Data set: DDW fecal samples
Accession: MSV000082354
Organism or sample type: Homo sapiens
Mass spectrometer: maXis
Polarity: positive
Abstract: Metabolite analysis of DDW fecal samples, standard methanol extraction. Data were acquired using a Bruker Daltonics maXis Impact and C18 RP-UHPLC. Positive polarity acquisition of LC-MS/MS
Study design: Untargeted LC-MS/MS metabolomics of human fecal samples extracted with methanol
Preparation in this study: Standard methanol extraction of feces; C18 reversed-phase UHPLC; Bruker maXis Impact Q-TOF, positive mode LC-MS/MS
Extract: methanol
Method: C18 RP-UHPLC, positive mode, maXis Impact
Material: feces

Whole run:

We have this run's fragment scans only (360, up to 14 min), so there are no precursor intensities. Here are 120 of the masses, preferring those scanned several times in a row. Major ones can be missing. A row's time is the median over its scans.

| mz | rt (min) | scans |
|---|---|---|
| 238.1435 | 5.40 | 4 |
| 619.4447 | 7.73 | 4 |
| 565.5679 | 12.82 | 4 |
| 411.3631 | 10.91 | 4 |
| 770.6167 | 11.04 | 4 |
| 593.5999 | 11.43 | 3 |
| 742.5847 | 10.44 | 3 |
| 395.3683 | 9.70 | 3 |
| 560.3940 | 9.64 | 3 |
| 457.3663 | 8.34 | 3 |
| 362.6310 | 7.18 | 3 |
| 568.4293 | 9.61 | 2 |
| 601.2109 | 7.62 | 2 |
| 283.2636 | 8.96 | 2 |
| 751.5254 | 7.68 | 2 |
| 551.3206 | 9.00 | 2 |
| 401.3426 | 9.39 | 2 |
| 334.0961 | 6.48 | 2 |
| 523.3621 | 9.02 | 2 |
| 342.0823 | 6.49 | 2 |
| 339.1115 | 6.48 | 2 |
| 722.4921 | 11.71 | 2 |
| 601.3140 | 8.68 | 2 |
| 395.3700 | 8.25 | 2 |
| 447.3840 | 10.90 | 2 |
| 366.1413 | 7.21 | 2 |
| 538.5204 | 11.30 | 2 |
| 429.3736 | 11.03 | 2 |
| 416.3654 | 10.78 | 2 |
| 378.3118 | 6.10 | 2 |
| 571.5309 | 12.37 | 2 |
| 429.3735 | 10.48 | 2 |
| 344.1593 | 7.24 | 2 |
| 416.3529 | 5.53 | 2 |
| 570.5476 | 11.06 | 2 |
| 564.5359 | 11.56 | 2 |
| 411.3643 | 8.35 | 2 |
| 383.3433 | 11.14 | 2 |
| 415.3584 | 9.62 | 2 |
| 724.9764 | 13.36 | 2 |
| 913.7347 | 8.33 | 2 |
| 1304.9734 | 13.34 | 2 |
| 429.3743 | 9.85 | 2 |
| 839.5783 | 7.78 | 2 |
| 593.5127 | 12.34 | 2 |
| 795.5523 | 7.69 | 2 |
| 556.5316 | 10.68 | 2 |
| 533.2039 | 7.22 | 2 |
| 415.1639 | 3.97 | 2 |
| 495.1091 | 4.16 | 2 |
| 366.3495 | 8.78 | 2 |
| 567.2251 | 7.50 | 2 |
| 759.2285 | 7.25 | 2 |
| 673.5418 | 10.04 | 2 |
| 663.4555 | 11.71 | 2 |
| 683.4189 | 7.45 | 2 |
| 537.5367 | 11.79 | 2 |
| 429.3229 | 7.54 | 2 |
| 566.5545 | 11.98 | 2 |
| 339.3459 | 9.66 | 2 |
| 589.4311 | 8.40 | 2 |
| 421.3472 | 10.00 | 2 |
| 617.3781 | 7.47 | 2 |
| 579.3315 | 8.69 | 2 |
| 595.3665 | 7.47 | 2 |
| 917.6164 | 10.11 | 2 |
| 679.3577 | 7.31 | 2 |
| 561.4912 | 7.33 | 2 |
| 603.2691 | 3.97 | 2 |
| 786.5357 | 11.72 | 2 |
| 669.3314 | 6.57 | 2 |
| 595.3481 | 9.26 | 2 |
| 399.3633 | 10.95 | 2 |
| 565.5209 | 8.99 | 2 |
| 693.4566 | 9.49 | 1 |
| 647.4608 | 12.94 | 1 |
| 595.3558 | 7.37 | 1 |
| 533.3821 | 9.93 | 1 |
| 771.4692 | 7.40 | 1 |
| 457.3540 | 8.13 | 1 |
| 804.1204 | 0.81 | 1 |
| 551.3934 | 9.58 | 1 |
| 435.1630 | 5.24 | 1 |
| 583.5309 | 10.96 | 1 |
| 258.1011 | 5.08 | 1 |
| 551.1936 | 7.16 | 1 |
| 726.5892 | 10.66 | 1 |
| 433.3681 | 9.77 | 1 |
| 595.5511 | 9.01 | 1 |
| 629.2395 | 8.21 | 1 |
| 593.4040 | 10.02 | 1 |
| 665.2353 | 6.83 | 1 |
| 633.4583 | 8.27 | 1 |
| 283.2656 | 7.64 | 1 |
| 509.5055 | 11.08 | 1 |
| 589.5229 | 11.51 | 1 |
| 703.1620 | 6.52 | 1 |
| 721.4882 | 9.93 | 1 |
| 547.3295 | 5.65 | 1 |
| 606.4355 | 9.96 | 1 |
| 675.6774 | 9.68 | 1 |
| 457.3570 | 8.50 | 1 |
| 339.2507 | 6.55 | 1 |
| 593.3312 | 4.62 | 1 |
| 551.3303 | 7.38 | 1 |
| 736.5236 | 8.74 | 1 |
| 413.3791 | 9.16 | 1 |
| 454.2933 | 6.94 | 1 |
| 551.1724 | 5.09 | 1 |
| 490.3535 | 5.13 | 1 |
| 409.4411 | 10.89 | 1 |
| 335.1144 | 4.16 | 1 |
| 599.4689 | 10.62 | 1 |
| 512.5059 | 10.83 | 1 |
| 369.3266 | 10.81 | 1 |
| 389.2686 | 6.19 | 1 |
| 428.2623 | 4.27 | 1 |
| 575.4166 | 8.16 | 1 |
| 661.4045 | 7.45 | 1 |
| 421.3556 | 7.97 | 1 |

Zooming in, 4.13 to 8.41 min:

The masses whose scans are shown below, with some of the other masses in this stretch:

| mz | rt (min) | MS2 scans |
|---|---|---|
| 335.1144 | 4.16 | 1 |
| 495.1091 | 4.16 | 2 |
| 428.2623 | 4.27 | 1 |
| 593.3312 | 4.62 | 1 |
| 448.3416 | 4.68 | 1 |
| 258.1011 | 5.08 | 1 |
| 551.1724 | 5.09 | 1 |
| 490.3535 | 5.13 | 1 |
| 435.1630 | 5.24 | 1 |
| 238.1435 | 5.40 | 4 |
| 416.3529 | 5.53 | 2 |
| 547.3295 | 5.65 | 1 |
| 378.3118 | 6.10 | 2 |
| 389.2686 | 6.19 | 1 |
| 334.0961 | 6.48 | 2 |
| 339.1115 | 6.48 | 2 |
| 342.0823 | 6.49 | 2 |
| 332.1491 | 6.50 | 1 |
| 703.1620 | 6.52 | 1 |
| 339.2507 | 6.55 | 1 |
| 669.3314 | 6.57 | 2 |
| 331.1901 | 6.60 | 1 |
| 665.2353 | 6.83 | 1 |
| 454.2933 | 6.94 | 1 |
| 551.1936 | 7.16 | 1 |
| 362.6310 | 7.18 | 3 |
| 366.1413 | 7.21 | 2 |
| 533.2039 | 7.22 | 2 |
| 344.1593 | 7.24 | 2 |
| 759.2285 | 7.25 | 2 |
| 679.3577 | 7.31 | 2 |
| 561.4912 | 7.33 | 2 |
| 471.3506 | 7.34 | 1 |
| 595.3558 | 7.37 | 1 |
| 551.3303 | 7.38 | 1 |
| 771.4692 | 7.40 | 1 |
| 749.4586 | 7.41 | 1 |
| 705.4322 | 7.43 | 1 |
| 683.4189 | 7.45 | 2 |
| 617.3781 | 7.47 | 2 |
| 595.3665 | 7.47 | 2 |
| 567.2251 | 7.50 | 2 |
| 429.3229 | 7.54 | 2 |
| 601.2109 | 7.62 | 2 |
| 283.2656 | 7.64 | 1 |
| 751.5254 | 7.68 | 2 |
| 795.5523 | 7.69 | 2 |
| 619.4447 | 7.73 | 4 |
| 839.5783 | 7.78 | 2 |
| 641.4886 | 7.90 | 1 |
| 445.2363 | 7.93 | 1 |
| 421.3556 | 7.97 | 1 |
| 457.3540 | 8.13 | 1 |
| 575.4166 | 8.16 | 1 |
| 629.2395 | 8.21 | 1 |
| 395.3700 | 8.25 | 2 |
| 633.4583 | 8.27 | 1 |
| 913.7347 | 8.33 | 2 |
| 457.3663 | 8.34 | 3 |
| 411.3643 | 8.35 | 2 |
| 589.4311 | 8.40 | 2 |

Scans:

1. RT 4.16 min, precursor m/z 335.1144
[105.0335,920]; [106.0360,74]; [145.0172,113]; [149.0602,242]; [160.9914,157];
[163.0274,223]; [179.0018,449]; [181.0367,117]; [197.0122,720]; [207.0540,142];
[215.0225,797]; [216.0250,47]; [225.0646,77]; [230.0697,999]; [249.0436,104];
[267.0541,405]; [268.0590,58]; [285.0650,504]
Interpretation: Reads as metal adduct ion.

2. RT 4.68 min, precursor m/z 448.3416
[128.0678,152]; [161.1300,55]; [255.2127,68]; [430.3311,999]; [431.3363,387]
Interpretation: Composition C27H46NO4+; not identified further. Likely class: Steroids and steroid derivatives. This scan alone may not settle the call.
Peak assignments: m/z 430.3311 C27H44NO3+ loss of H2O

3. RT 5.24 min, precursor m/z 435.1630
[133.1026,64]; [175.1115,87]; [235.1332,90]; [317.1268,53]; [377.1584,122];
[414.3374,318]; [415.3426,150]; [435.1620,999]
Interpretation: Tentative composition C20H28NaO9+. This scan alone may not settle the call.

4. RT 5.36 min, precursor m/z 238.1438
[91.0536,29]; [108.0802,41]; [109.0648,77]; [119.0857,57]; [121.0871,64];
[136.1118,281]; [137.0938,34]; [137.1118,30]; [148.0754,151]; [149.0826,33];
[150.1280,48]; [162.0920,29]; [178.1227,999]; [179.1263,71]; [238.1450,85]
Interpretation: Ion C13H20NO3+, likely [M+H]+ of C13H19NO3; structure open.
Peak assignments: m/z 108.0802 C7H10N+ loss of C6H10O3; m/z 109.0648 C7H9O+ loss of C6H11NO2; m/z 119.0857 C9H11+ loss of C4H9NO3; m/z 136.1118 C9H14N+ loss of C4H6O3; m/z 148.0754 C9H10NO+ loss of C4H10O2; m/z 150.1280 C10H16N+ loss of C3H4O3; m/z 178.1227 C11H16NO+ loss of C2H4O2; m/z 238.1450 precursor

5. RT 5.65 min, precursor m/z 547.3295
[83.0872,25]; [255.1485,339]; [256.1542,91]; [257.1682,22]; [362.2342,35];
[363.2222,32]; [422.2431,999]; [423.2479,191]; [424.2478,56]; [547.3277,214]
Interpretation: Ion C32H43N4O4+, likely [M+H]+ of C32H42N4O4; structure open. Likely class: Tetrapyrroles and derivatives.
Peak assignments: m/z 255.1485 C16H19N2O+; m/z 422.2431 C25H32N3O3+ loss of C7H11NO; m/z 547.3277 precursor

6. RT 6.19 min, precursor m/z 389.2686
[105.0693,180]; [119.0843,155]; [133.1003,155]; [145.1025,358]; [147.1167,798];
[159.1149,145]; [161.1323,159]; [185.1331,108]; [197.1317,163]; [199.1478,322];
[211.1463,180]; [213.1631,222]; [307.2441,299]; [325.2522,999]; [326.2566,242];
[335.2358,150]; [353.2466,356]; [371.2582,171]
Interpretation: [M+H]+ of C24H36O4; best candidate, uncertain: 3,12-Diketocholanic acid, CC(CCC(=O)O)C1CCC2C3CCC4CC(=O)CCC4(C)C3CC(=O)C12C. Likely class: Steroids and steroid derivatives.
Chance of each structure for C24H36O4 [M+H]+: 3,12-Diketocholanic acid, CC(CCC(=O)O)C1CCC2C3CCC4CC(=O)CCC4(C)C3CC(=O)C12C: 0.68; 7,12-Dioxo-5beta-cholan-24-oic acid, CC(CCC(=O)O)C1CCC2C3C(=O)CC4CCCCC4(C)C3CC(=O)C12C: 0.03; other: 0.29
Peak assignments: m/z 105.0693 C8H9+; m/z 133.1003 C10H13+; m/z 147.1167 C11H15+; m/z 161.1323 C12H17+; m/z 185.1331 C14H17+; m/z 197.1317 C15H17+ loss of C9H20O4; m/z 199.1478 C15H19+ loss of C9H18O4; m/z 213.1631 C16H21+ loss of C8H16O4; m/z 307.2441 C23H31+; m/z 325.2522 C23H33O+ loss of CH2O2 + H2O; m/z 335.2358 C24H31O+ loss of 3 H2O; m/z 353.2466 C24H33O2+ loss of 2 H2O; m/z 371.2582 C24H35O3+ loss of H2O

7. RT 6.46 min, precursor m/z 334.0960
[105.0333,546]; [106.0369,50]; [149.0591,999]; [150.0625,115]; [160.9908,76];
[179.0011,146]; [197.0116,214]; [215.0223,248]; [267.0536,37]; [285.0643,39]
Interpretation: Tentative formulas, best first: C15H17N3O4P+, score 0.11.

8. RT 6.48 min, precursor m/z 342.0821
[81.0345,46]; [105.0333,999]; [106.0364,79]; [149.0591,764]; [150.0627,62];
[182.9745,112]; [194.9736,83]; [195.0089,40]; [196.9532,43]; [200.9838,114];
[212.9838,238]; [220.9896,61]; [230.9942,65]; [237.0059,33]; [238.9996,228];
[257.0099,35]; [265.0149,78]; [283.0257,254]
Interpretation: Likely calcium adduct ion: CaC17H19N2OCl+.

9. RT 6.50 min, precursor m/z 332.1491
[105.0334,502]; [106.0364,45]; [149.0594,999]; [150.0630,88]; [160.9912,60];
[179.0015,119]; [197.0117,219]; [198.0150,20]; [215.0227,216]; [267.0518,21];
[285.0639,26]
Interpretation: Composition C18H22NO5+; not identified further. Likely class: Benzene and substituted derivatives. This scan alone may not settle the call.
Peak assignments: m/z 105.0334 C7H5O+; m/z 149.0594 C9H9O2+ loss of C9H13NO3

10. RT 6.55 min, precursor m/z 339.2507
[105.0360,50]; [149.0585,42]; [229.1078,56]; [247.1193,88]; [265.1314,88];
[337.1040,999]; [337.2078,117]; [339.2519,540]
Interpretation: Tentative composition C18H36NaO4+. Another ion of the same compound would help confirm this. Much of the strong signal is not assigned to this ion.

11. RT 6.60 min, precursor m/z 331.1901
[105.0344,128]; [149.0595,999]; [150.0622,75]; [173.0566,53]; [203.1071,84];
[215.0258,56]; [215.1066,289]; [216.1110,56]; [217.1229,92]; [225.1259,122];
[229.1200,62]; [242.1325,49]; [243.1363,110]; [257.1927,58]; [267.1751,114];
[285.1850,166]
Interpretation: [M+H]+ of C20H26O4; best candidate, uncertain: Carnosol, CC(C)c1cc2c(c(O)c1O)C13CCCC(C)(C)C1CC2OC3=O.
Chance of each structure for C20H26O4 [M+H]+: Carnosol, CC(C)c1cc2c(c(O)c1O)C13CCCC(C)(C)C1CC2OC3=O: 0.57; CC(C)c1cc(O)c2c(c1O)C1CC3C(C)(C)CCCC23C(=O)O1: 0.13; CC(C)C1=CC(=O)C2=C(CCC3C(C)(C(=O)O)CCCC23C)C1=O: 0.06; CC(C)c1c(O)cc2c(c1O)C1CC3C(C)(C)CCCC23C(=O)O1: 0.05; other: 0.19
Peak assignments: m/z 105.0344 C7H5O+; m/z 149.0595 C9H9O2+ loss of C11H18O2; m/z 203.1071 C13H15O2+ loss of C7H12O2; m/z 215.1066 C14H15O2+ loss of C6H12O2; m/z 217.1229 C14H17O2+ loss of C6H10O2; m/z 225.1259 C16H17O+ loss of C4H10O3; m/z 267.1751 C19H23O+ loss of CH2O2 + H2O; m/z 285.1850 C19H25O2+ loss of CH2O2

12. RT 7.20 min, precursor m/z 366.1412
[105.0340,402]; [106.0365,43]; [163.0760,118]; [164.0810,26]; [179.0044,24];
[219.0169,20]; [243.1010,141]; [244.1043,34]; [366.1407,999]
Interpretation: Not annotated.

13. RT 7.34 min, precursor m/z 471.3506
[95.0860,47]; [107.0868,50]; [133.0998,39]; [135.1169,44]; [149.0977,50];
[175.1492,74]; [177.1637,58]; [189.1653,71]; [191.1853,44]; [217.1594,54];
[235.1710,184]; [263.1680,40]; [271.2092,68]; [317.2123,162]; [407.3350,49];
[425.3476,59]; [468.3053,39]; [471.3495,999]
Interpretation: Composition C30H47O4+; not identified further. This scan alone may not settle the call.

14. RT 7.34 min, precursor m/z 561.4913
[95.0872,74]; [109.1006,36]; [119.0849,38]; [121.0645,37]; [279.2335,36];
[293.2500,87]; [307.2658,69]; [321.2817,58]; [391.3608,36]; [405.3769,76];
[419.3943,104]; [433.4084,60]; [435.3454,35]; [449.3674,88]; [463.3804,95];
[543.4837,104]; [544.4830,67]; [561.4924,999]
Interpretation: By mass alone: 119.0849 C9H11+, 109.1006 C8H13+.

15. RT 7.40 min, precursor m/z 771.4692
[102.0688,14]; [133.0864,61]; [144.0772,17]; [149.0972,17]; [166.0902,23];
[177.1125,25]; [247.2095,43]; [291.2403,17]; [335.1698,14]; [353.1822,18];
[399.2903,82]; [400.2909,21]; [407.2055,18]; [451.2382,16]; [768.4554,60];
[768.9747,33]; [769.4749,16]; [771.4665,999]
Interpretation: By mass alone: 149.0972 C10H13O+, 133.0864 C6H13O3+.

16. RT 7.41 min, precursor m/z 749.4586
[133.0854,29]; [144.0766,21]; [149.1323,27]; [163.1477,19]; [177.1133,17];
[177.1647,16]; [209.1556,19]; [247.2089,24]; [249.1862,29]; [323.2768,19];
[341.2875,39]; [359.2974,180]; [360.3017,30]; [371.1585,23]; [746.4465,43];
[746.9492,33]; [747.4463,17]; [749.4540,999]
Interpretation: By mass alone: 163.1477 C12H19+, 149.1323 C11H17+.

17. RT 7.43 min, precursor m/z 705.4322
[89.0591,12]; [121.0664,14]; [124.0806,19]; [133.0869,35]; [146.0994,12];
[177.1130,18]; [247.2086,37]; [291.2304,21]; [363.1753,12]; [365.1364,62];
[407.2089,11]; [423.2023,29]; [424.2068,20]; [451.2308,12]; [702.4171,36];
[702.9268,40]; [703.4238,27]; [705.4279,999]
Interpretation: By mass alone: 133.0869 C6H13O3+, 89.0591 C4H9O2+.

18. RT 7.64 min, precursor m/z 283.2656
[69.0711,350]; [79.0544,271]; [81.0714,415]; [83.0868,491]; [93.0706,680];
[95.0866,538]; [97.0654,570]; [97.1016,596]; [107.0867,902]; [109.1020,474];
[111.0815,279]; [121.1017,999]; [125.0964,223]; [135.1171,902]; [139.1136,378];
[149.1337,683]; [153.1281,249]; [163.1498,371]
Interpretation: Ion C18H35O2+, likely [M+H]+ of C18H34O2; structure open. Likely class: Fatty Acyls.
Peak assignments: m/z 79.0544 C6H7+; m/z 93.0706 C7H9+; m/z 95.0866 C7H11+ loss of C11H24O2; m/z 97.0654 C6H9O+ loss of C12H26O; m/z 97.1016 C7H13+ loss of C11H22O2; m/z 109.1020 C8H13+ loss of C10H22O2; m/z 111.0815 C7H11O+ loss of C11H24O; m/z 121.1017 C9H13+; m/z 125.0964 C8H13O+ loss of C10H22O; m/z 135.1171 C10H15+; m/z 153.1281 C10H17O+ loss of C8H18O

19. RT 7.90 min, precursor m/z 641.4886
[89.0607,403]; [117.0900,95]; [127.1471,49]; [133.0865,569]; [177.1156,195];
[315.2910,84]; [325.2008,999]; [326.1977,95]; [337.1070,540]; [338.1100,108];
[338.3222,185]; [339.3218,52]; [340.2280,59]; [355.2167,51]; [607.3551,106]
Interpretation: Ion C33H69O11+, likely [M+H]+ of C33H68O11; structure open. This scan alone may not settle the call.
Chance of each structure for C33H68O11 [M+H]+: C13-Alcohol-10-ethoxylate, CCCCCCCCCCCCCOCCOCCOCCOCCOCCOCCOCCOCCOCCOCCO: 0.24; other: 0.76
Peak assignments: m/z 89.0607 C4H9O2+; m/z 117.0900 C6H13O2+; m/z 127.1471 C9H19+; m/z 133.0865 C6H13O3+; m/z 315.2910 C19H39O3+; m/z 325.2008 C18H29O5+

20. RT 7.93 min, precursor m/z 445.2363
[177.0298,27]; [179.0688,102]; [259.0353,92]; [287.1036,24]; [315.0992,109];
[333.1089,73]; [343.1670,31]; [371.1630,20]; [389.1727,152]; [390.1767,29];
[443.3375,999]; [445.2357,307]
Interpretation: Tentative composition C20H39NaO7P+. Much of the strong signal is not assigned to this ion.

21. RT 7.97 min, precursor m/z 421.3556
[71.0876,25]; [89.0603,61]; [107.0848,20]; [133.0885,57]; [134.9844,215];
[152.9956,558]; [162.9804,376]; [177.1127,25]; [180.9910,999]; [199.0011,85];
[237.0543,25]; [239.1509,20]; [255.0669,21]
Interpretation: Tentative composition C23H49O6+. Much of the strong signal is not assigned to this ion.

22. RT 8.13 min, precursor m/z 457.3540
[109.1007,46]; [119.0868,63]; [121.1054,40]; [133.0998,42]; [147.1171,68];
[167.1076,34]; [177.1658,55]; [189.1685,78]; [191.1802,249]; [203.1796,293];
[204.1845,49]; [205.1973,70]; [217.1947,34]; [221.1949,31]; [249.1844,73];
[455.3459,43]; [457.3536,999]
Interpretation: By mass alone: 147.1171 C11H15+, 109.1007 C8H13+.

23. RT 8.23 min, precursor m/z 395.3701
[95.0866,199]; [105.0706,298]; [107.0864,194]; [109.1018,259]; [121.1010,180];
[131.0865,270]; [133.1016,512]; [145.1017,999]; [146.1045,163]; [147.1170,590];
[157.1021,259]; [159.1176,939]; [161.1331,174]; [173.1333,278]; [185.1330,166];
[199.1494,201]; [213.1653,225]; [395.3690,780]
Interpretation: Ion C29H47+, likely [M+H-2H2O]+ of C29H50O2; structure open. Likely class: Steroids and steroid derivatives.
Chance of each structure for C29H50O2 [M+H-2H2O]+: Ikshusterol, CCC(CCC(C)C1CCC2C3C(O)C=C4CC(O)CCC4(C)C3CCC12C)C(C)C: 0.11; other: 0.89
Peak assignments: m/z 95.0866 C7H11+; m/z 105.0706 C8H9+; m/z 107.0864 C8H11+; m/z 109.1018 C8H13+; m/z 121.1010 C9H13+; m/z 131.0865 C10H11+; m/z 133.1016 C10H13+; m/z 145.1017 C11H13+; m/z 147.1170 C11H15+; m/z 157.1021 C12H13+; m/z 159.1176 C12H15+; m/z 161.1331 C12H17+; m/z 173.1333 C13H17+; m/z 185.1330 C14H17+; m/z 199.1494 C15H19+ loss of C14H28; m/z 395.3690 precursor

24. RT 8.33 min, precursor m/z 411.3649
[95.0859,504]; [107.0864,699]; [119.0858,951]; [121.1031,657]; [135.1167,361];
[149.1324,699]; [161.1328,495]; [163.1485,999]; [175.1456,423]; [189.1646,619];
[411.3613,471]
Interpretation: Tentative composition C29H47O+. This scan alone may not settle the call.
Chance of each structure for C29H46O [M+H]+: CC(=CCCC(C)=CCCc1ccoc1)CCC=C(C)CCC=C(C)CCC(C)C: 0.19; CC1(C)CCC2=C(C1)C1CCC3C4(C)CCC(=O)C(C)(C)C4CCC3(C)C1(C)CC2: 0.12; C=C(C)C1CCC2(C)CCC3(C)C(CCC4C5(C)CC(=O)C(C)(C)C5CCC43C)C12: 0.10; other: 0.59
Peak assignments: m/z 95.0859 C7H11+; m/z 107.0864 C8H11+; m/z 119.0858 C9H11+; m/z 135.1167 C10H15+; m/z 149.1324 C11H17+; m/z 161.1328 C12H17+; m/z 163.1485 C12H19+; m/z 189.1646 C14H21+; m/z 411.3613 precursor

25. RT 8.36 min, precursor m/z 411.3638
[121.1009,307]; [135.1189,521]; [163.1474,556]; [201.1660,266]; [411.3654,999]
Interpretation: Tentative composition C29H47O+.
Chance of each structure for C29H46O [M+H]+: CC(=CCCC(C)=CCCc1ccoc1)CCC=C(C)CCC=C(C)CCC(C)C: 0.23; CC1(C)CCC2=C(C1)C1CCC3C4(C)CCC(=O)C(C)(C)C4CCC3(C)C1(C)CC2: 0.15; C=C(C)C1CCC2(C)CCC3(C)C(CCC4C5(C)CC(=O)C(C)(C)C5CCC43C)C12: 0.12; other: 0.50
Peak assignments: m/z 121.1009 C9H13+; m/z 163.1474 C12H19+; m/z 411.3654 precursor

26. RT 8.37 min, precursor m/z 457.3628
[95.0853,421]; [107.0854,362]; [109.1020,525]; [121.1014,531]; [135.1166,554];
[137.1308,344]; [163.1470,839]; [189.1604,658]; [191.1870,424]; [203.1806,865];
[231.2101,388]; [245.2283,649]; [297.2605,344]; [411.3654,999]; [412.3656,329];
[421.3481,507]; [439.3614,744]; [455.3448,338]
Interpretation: By mass alone: 135.1166 C10H15+, 121.1014 C9H13+, 109.1020 C8H13+, 107.0854 C8H11+, 95.0853 C7H11+.

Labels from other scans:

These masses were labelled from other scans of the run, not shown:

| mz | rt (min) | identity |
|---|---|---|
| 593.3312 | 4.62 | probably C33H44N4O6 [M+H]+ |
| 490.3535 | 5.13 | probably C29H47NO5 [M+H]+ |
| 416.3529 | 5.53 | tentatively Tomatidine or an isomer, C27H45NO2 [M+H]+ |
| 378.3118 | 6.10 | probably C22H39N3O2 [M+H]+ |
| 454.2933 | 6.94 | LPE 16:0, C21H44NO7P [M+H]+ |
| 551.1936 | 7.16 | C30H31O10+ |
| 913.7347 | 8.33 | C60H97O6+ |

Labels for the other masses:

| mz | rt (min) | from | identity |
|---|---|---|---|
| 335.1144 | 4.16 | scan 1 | probably a metal adduct ion |
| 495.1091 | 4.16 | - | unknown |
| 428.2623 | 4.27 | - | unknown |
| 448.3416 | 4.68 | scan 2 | probably C27H46NO4+ |
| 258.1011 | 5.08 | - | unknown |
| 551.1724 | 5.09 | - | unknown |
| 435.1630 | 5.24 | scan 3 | tentatively C20H28NaO9+ |
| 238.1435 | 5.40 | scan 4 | probably C13H19NO3 [M+H]+ |
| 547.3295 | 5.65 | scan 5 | probably C32H42N4O4 [M+H]+ |
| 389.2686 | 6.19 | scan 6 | tentatively 3,12-Diketocholanic acid, C24H36O4 [M+H]+ |
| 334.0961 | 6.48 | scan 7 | unknown |
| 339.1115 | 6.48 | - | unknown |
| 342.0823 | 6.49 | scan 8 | probably a calcium adduct ion |
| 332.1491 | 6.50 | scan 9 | probably C18H22NO5+ |
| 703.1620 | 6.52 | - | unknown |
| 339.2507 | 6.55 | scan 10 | tentatively C18H36NaO4+ (the spectrum may be mixed) |
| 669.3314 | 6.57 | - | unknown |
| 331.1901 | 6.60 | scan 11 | tentatively Carnosol, C20H26O4 [M+H]+ |
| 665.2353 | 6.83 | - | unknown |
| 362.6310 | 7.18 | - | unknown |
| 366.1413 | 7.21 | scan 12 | unknown |
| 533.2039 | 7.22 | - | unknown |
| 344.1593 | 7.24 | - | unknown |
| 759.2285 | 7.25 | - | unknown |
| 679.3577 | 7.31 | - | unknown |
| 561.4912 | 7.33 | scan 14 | unknown |
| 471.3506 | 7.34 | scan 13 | probably C30H47O4+ |
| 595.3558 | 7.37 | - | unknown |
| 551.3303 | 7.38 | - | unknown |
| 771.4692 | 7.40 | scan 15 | unknown |
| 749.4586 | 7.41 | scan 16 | unknown |
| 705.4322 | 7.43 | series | probably a PEG-type polymer or detergent, one of a series with steps of C2H4O |
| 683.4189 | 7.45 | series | probably a PEG-type polymer or detergent, one of a series with steps of C2H4O |
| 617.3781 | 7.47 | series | probably a PEG-type polymer or detergent, one of a series with steps of C2H4O |
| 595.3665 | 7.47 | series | probably a PEG-type polymer or detergent, one of a series with steps of C2H4O |
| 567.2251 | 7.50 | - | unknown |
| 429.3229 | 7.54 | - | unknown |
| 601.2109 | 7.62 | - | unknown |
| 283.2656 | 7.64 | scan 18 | probably C18H34O2 [M+H]+ |
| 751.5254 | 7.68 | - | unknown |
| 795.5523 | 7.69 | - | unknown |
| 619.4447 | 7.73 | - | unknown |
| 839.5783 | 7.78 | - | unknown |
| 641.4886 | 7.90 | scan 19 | probably C33H68O11 [M+H]+ |
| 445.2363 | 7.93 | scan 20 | tentatively C20H39NaO7P+ (the spectrum may be mixed) |
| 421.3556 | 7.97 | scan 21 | tentatively C23H49O6+ (the spectrum may be mixed) |
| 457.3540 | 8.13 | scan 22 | unknown |
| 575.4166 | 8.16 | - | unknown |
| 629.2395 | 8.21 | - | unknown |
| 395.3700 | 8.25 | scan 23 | probably C29H50O2 [M+H-2H2O]+ |
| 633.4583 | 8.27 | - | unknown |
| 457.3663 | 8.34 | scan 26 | unknown |
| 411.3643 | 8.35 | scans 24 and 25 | tentatively C29H47O+ |
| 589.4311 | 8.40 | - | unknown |